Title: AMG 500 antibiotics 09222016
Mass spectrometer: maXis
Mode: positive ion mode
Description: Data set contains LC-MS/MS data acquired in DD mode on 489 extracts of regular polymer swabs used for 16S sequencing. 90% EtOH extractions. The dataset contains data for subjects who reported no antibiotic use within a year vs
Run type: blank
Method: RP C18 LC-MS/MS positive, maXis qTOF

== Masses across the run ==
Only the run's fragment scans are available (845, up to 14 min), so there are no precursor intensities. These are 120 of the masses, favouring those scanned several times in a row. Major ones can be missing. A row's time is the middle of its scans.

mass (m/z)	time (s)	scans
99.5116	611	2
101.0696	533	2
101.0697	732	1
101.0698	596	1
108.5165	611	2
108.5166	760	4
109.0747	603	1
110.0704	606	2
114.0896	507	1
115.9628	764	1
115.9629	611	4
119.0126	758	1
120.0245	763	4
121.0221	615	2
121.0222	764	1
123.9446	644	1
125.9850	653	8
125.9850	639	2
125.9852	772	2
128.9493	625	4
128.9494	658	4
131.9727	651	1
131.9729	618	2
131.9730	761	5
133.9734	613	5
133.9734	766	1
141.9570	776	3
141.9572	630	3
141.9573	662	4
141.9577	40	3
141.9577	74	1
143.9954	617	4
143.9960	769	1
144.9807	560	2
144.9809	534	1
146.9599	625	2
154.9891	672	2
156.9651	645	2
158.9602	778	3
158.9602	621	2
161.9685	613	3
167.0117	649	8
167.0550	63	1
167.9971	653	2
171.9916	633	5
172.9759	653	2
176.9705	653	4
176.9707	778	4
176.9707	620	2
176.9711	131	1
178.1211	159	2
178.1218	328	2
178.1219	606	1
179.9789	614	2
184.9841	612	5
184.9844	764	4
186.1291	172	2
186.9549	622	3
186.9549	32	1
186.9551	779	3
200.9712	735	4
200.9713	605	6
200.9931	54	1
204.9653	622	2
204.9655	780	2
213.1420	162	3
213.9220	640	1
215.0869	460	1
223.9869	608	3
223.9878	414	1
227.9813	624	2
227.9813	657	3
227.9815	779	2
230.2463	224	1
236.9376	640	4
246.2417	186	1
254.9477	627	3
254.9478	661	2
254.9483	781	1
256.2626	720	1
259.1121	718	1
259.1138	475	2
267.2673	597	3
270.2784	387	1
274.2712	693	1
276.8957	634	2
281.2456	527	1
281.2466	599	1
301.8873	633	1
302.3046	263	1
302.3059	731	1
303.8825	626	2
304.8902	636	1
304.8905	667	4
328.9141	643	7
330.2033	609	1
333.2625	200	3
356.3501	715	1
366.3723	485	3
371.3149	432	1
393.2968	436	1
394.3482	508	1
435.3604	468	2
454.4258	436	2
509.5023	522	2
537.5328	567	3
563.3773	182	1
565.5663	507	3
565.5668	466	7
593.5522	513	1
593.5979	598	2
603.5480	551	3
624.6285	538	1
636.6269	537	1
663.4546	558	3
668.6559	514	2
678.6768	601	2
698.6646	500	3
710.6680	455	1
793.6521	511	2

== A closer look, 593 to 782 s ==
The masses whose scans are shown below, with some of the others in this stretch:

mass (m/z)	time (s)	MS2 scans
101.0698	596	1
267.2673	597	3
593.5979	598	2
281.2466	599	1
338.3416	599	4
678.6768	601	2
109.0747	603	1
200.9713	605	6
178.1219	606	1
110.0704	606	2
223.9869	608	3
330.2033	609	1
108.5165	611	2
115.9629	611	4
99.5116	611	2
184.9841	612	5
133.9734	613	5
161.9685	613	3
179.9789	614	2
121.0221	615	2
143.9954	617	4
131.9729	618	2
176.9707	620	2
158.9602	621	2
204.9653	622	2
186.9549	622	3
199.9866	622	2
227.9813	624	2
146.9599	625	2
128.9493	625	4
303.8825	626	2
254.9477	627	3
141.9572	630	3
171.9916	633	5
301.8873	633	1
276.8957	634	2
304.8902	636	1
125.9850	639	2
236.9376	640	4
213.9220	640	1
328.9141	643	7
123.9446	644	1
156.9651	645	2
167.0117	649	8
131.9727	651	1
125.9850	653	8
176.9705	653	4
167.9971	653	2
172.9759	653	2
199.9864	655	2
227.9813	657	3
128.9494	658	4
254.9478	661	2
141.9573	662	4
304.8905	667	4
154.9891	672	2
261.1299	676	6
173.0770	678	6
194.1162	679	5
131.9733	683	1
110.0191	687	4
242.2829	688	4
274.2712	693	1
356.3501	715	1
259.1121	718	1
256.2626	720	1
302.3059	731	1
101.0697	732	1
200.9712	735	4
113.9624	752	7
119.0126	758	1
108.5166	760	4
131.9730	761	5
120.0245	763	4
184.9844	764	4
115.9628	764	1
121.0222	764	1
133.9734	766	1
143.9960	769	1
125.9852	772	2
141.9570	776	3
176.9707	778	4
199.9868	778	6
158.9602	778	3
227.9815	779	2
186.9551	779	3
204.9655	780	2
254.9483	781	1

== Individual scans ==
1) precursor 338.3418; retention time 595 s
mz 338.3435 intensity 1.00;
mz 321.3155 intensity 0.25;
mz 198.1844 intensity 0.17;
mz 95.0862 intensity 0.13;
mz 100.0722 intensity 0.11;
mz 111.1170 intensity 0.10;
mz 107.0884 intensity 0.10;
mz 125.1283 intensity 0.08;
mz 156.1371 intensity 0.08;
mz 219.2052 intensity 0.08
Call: Ion C22H44NO+, likely [M+H]+ of C22H43NO; structure open.
Peak assignments:
  338.3435 = C22H44NO+ (precursor)
  321.3155 = C22H41O+ (loss of NH3)
  198.1844 = C12H24NO+
  111.1170 = C8H15+
  95.0862 = C7H11+

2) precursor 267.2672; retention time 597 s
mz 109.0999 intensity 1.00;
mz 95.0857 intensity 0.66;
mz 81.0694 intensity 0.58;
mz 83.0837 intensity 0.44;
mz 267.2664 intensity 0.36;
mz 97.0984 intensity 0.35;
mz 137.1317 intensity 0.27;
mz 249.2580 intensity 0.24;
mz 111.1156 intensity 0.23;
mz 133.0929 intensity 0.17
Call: The ion is C18H35O+. A better scan would help confirm this.

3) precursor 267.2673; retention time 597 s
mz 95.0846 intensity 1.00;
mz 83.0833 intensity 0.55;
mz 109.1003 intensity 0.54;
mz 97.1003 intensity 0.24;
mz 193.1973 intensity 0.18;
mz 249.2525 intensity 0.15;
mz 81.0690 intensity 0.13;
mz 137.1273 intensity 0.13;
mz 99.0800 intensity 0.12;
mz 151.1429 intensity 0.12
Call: The ion is C18H35O+. A better scan would help confirm this.
Peak assignments:
  109.1003 = C8H13+
  99.0800 = C6H11O+
  97.1003 = C7H13+
  95.0846 = C7H11+
  81.0690 = C6H9+

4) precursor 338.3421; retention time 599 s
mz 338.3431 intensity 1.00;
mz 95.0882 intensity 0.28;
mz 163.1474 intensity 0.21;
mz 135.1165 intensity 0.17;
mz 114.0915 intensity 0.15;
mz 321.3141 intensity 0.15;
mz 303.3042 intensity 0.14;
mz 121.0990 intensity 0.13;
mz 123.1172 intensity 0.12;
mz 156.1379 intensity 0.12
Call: The ion is C22H44NO+.

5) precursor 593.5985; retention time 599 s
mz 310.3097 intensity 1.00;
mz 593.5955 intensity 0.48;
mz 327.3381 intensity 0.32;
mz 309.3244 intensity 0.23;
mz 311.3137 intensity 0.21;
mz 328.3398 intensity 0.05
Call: Tentatively CCCCCCCCCCCCCCCCCC(=O)NCCNC(=O)CCCCCCCCCCCCCCCCC or a related isomer (C38H76N2O2, [M+H]+). Class: Fatty Acyls.
Peak assignments:
  593.5955 = C38H77N2O2+ (precursor)
  327.3381 = C20H43N2O+
  310.3097 = C20H40NO+
  309.3244 = C20H41N2+

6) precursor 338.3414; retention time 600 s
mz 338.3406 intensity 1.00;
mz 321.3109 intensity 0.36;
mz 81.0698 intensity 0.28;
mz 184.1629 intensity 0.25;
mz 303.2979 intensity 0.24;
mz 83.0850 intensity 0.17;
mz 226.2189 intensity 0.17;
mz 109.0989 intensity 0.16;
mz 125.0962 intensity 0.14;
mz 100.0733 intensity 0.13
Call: The ion is C22H44NO+.

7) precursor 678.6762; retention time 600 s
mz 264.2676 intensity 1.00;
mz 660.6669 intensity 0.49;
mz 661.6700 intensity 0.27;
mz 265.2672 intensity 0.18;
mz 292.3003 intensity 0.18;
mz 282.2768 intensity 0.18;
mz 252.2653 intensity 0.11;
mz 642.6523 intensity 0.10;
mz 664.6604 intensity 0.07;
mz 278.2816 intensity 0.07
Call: [M+H]+ of Cer 18:1;O2/26:0, C44H87NO3 (rule-based lipid annotation). Double-bond positions are not determined.
Peak assignments:
  664.6604 = C43H86NO3+ (loss of CH2)
  660.6669 = C44H86NO2+ (loss of H2O)
  642.6523 = C44H84NO+ (loss of 2 H2O)
  292.3003 = C20H38N+
  264.2676 = C18H34N+

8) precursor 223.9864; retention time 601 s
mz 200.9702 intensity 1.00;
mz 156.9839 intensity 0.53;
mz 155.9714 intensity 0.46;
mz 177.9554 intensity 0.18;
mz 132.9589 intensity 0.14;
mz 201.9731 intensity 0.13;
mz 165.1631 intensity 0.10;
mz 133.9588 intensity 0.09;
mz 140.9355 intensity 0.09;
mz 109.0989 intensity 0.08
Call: Reads as inorganic or metal-containing ion.

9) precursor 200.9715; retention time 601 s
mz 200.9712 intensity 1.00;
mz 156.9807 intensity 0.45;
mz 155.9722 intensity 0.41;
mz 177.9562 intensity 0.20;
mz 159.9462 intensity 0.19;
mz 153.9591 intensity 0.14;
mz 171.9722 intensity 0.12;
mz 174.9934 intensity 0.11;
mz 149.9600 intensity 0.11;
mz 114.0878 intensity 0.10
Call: Best ion formula, uncertain: C9H3ClNaO2+. A better scan would help confirm this.

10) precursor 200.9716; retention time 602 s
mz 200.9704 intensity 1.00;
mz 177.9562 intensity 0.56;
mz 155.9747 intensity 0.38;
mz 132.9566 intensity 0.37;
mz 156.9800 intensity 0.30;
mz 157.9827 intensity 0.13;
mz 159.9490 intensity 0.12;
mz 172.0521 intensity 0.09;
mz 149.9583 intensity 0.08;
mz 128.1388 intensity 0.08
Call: Reads as inorganic or metal-containing ion.

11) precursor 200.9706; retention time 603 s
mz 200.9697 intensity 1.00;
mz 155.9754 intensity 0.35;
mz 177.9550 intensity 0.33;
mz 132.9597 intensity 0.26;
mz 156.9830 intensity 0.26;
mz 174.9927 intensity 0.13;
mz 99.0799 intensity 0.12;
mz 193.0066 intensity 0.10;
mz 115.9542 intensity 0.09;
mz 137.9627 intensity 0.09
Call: Reads as inorganic or metal-containing ion.

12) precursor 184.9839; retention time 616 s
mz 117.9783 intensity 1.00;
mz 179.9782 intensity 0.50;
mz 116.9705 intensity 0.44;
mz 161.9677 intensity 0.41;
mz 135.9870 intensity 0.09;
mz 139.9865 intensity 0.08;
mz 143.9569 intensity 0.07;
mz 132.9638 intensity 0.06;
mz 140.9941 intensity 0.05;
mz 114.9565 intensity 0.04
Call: Reads as inorganic or metal-containing ion.

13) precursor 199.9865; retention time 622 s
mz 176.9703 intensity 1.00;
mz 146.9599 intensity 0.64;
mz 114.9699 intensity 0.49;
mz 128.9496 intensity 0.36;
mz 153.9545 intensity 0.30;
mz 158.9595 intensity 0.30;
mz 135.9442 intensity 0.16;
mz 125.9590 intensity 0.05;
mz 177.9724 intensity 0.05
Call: Reads as inorganic or metal-containing ion.

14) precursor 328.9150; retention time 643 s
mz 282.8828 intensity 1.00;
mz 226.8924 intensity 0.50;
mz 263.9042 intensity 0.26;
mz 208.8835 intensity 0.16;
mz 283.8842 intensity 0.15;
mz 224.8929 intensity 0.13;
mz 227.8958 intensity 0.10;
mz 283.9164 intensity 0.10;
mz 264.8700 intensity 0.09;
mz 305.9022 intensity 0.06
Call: Reads as inorganic or metal-containing ion. A better scan would help confirm this.

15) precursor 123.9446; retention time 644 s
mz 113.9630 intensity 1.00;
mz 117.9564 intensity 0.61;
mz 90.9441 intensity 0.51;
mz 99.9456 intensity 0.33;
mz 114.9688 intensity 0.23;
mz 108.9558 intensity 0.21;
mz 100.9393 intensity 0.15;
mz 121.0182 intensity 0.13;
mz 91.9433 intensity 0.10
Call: Reads as inorganic or metal-containing ion.

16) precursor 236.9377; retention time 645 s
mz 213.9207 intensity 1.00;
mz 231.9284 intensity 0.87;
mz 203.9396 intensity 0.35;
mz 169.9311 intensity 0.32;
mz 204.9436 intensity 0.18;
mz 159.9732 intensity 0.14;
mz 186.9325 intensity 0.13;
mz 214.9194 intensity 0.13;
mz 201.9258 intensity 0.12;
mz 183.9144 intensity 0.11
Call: Reads as inorganic or metal-containing ion.

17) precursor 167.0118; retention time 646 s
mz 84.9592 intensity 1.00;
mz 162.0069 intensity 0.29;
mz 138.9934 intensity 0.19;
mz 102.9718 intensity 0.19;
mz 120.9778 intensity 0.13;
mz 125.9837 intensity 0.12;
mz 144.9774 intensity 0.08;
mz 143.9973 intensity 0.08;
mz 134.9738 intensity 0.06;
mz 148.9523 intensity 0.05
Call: Reads as inorganic or metal-containing ion.

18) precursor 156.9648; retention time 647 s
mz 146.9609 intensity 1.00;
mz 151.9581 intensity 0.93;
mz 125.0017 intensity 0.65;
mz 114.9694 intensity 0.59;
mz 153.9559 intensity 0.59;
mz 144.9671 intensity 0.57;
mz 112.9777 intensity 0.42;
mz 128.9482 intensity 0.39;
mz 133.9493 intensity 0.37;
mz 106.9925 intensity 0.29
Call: Reads as inorganic or metal-containing ion.

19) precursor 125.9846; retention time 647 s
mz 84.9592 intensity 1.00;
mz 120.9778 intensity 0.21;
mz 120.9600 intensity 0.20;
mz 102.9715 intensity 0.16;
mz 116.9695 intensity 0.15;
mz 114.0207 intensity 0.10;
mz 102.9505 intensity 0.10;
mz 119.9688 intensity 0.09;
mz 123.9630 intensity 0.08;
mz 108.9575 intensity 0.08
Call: Probably not a sample metabolite as such: calcium adduct ion, CaC3H4NO2+.

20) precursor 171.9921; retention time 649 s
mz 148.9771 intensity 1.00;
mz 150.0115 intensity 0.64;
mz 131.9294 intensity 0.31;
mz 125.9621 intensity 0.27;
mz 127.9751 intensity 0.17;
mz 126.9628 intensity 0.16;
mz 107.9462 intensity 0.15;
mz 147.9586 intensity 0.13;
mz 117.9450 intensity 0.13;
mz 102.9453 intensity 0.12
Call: Reads as inorganic or metal-containing ion. A better scan would help confirm this.

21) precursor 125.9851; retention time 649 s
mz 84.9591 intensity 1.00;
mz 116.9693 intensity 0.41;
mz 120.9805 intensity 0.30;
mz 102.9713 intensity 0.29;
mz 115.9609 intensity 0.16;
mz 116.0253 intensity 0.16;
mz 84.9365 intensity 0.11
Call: Reads as inorganic or metal-containing ion.

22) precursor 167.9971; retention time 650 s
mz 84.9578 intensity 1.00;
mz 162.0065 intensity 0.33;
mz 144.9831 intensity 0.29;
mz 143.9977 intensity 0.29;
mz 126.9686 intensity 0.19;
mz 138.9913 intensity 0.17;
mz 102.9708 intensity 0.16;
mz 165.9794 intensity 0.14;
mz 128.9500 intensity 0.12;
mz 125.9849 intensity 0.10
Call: Reads as inorganic or metal-containing ion.

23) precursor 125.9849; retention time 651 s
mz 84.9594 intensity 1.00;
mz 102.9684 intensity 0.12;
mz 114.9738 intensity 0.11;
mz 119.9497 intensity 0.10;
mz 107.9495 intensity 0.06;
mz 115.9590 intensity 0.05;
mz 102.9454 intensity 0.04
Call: Probably not a sample metabolite as such: calcium adduct ion, CaC3H4NO2+.

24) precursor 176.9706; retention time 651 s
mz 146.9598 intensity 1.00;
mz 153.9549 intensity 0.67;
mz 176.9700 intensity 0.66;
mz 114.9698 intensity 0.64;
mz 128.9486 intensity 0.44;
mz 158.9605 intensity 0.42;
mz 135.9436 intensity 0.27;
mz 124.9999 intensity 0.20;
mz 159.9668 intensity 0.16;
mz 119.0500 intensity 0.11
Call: Reads as inorganic or metal-containing ion.

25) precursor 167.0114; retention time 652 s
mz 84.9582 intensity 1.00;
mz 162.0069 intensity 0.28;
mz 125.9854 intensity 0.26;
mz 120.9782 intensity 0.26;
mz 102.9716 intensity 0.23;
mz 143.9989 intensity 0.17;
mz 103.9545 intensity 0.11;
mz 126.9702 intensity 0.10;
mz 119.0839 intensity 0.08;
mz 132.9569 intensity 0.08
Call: Reads as inorganic or metal-containing ion.

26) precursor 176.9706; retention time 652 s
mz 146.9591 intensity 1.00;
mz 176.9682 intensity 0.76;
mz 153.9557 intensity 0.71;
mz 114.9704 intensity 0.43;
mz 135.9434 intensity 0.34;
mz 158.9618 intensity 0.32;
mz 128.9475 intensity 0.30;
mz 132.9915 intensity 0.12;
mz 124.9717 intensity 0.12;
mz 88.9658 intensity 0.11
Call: Reads as inorganic or metal-containing ion.

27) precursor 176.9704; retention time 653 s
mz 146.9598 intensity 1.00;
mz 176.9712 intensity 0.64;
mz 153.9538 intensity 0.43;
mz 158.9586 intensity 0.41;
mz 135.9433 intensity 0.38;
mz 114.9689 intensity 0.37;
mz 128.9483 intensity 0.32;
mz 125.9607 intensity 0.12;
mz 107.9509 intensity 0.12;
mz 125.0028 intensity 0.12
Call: Reads as inorganic or metal-containing ion.

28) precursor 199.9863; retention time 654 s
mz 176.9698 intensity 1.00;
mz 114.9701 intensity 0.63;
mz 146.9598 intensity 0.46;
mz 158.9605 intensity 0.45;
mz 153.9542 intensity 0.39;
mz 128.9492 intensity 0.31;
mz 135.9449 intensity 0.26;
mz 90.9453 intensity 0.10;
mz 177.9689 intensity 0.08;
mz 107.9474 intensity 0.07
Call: Reads as inorganic or metal-containing ion.

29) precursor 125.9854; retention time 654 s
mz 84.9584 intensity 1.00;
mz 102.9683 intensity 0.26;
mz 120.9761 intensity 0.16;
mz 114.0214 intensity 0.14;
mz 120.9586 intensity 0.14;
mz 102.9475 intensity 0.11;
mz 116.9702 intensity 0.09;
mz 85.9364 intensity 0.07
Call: Probably not a sample metabolite as such: calcium adduct ion, CaC3H4NO2+.

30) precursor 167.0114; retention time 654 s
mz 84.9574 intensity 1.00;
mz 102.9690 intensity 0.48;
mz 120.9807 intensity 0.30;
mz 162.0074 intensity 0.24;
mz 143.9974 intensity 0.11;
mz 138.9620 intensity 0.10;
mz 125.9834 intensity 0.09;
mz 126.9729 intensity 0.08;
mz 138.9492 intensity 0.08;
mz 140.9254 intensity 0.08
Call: Reads as inorganic or metal-containing ion.

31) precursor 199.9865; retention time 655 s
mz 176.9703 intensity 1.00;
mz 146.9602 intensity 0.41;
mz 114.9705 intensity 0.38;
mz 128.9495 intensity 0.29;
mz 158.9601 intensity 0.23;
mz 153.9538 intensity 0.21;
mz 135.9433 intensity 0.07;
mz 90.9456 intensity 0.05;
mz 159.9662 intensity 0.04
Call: Reads as inorganic or metal-containing ion.

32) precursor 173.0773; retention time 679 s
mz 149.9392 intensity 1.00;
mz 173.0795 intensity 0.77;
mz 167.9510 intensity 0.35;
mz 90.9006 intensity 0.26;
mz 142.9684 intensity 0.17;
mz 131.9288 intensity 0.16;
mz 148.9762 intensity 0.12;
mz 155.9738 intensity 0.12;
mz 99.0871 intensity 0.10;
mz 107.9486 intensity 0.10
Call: Best ion formula, uncertain: C6H14NaO4+. A better scan would help confirm this. Much of the strong signal is not assigned to this ion.

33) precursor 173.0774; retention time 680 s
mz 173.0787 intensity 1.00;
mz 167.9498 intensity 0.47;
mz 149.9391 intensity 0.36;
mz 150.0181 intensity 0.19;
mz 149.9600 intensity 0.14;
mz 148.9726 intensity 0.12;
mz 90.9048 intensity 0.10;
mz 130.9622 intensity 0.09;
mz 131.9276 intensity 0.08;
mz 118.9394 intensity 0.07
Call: Best ion formula, uncertain: C6H14NaO4+. A better scan would help confirm this. Much of the strong signal is not assigned to this ion.

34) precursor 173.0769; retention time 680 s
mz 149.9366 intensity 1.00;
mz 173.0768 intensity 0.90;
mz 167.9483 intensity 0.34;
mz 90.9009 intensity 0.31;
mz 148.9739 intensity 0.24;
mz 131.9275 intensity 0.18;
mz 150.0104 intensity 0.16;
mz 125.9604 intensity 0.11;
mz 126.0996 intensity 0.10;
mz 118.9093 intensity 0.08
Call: Reads as inorganic or metal-containing ion. A better scan would help confirm this.

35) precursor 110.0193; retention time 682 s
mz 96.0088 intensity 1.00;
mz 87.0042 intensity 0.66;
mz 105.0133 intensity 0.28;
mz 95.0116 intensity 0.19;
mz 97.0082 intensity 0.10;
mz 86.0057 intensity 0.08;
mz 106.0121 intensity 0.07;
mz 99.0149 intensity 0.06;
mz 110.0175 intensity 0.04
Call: Reads as inorganic or metal-containing ion. A better scan would help confirm this.

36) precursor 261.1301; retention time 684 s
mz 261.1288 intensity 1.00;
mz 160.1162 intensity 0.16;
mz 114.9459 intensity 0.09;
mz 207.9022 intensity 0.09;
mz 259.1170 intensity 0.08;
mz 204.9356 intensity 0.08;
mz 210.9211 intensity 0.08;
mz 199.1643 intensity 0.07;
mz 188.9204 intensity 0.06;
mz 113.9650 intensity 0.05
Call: Best ion formula, uncertain: C10H22NaO6+. This ion alone may not settle the call.

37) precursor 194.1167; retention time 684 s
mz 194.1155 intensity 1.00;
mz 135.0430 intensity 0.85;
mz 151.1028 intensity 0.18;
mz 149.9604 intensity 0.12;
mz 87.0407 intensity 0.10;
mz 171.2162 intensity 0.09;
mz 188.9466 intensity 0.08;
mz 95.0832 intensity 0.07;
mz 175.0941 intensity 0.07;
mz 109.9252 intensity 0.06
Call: Losses from the precursor: C3H9N to 135.0430. Tentative formulas, best first: C11H16NO2+ 0.10. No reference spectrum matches.

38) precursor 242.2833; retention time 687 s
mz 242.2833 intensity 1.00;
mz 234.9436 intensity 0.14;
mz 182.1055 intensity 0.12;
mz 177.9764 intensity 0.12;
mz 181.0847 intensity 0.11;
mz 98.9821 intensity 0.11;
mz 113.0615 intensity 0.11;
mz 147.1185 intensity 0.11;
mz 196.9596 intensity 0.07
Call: Best ion formula, uncertain: C16H36N+. A better scan would help confirm this.

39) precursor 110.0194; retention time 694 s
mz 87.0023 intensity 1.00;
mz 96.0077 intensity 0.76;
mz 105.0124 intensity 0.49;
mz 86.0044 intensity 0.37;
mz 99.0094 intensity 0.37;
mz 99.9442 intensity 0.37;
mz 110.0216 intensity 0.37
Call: Reads as inorganic or metal-containing ion. A better scan would help confirm this.

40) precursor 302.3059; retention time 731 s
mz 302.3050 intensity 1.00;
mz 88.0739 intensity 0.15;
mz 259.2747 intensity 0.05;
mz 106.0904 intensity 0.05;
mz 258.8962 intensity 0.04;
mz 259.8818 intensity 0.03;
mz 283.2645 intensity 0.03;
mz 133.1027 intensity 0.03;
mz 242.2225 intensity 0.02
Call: Best ion formula, uncertain: C18H40NO2+.

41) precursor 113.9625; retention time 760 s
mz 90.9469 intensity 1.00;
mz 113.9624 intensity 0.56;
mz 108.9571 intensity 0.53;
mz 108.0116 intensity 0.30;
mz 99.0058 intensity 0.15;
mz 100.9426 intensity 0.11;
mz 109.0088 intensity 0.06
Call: Reads as inorganic or metal-containing ion.

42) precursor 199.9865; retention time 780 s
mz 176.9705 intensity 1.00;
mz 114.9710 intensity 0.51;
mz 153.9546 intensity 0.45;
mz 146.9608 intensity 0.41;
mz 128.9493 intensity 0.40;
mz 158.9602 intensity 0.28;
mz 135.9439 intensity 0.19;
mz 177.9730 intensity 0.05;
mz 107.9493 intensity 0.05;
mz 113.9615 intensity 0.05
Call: Reads as inorganic or metal-containing ion.

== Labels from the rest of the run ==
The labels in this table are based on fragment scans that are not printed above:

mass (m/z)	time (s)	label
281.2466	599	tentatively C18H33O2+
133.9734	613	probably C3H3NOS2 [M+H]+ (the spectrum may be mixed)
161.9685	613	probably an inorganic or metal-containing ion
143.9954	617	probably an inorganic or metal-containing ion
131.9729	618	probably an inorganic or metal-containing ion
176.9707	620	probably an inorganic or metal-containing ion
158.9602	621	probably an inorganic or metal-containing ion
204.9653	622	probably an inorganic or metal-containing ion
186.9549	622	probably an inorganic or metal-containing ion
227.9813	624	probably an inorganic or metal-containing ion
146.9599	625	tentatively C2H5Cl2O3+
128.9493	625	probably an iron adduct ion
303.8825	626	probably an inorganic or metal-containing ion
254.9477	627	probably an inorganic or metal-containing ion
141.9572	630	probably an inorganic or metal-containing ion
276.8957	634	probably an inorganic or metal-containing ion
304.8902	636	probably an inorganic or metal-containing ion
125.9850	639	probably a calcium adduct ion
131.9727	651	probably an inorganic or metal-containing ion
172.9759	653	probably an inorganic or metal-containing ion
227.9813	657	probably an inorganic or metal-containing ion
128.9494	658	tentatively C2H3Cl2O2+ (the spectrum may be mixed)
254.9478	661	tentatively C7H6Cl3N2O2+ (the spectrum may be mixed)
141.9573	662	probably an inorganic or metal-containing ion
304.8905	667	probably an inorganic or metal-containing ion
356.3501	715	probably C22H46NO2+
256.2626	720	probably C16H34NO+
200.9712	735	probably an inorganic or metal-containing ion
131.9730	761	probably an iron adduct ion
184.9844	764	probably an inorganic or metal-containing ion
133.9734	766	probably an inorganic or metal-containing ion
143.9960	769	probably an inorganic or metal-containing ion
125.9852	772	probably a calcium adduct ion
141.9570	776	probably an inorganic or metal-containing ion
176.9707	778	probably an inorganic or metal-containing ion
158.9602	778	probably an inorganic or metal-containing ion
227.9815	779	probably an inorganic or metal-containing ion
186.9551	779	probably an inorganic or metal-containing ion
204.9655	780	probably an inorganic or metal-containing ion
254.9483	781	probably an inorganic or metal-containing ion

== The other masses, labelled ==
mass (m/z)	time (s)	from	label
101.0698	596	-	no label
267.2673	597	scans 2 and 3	probably C18H35O+
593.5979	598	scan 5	tentatively CCCCCCCCCCCCCCCCCC(=O)NCCNC(=O)CCCCCCCCCCCCCCCCC or an isomer, C38H76N2O2 [M+H]+, usually a lab contaminant
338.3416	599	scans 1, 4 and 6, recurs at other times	probably C22H43NO [M+H]+ (perhaps background, or a peak's tail)
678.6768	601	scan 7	Cer 18:1;O2/26:0, C44H87NO3 [M+H]+
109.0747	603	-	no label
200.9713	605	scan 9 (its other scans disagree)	tentatively C9H3ClNaO2+
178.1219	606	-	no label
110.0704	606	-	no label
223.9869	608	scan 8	probably an inorganic or metal-containing ion
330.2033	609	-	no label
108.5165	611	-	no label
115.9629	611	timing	probably [M+H-H2O]+ of the molecule that gives 133.9734 (C3H3NOS2)
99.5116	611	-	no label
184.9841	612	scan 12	probably an inorganic or metal-containing ion
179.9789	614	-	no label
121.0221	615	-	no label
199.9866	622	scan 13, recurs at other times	probably an inorganic or metal-containing ion (perhaps background, or a peak's tail)
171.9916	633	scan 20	probably an inorganic or metal-containing ion
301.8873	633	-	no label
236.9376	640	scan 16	probably an inorganic or metal-containing ion
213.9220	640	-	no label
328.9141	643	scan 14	probably an inorganic or metal-containing ion
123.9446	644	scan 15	probably an inorganic or metal-containing ion
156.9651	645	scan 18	probably an inorganic or metal-containing ion
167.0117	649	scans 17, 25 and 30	probably an inorganic or metal-containing ion
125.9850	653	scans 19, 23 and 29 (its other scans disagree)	probably a calcium adduct ion
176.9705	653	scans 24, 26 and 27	probably an inorganic or metal-containing ion
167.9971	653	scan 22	probably an inorganic or metal-containing ion
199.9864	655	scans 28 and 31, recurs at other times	probably an inorganic or metal-containing ion (perhaps background, or a peak's tail)
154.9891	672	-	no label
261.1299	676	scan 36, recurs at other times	tentatively C10H22NaO6+ (perhaps background, or a peak's tail)
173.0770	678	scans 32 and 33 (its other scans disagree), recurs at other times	tentatively C6H14NaO4+ (the spectrum may be mixed) (perhaps background, or a peak's tail)
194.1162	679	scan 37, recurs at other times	no label (perhaps background, or a peak's tail)
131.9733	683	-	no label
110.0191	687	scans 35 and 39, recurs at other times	probably an inorganic or metal-containing ion (perhaps background, or a peak's tail)
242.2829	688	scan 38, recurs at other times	tentatively C16H36N+ (perhaps background, or a peak's tail)
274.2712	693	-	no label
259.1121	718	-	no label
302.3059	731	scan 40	tentatively C18H40NO2+
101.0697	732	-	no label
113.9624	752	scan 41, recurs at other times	probably an inorganic or metal-containing ion (perhaps background, or a peak's tail)
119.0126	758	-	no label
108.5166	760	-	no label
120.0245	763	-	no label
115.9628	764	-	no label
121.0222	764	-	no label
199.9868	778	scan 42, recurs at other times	probably an inorganic or metal-containing ion (perhaps background, or a peak's tail)

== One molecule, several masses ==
- At 613 s, 2 masses probably come from one molecule, C3H3NOS2: 133.9734 [M+H]+ and 115.9629 [M+H-H2O]+.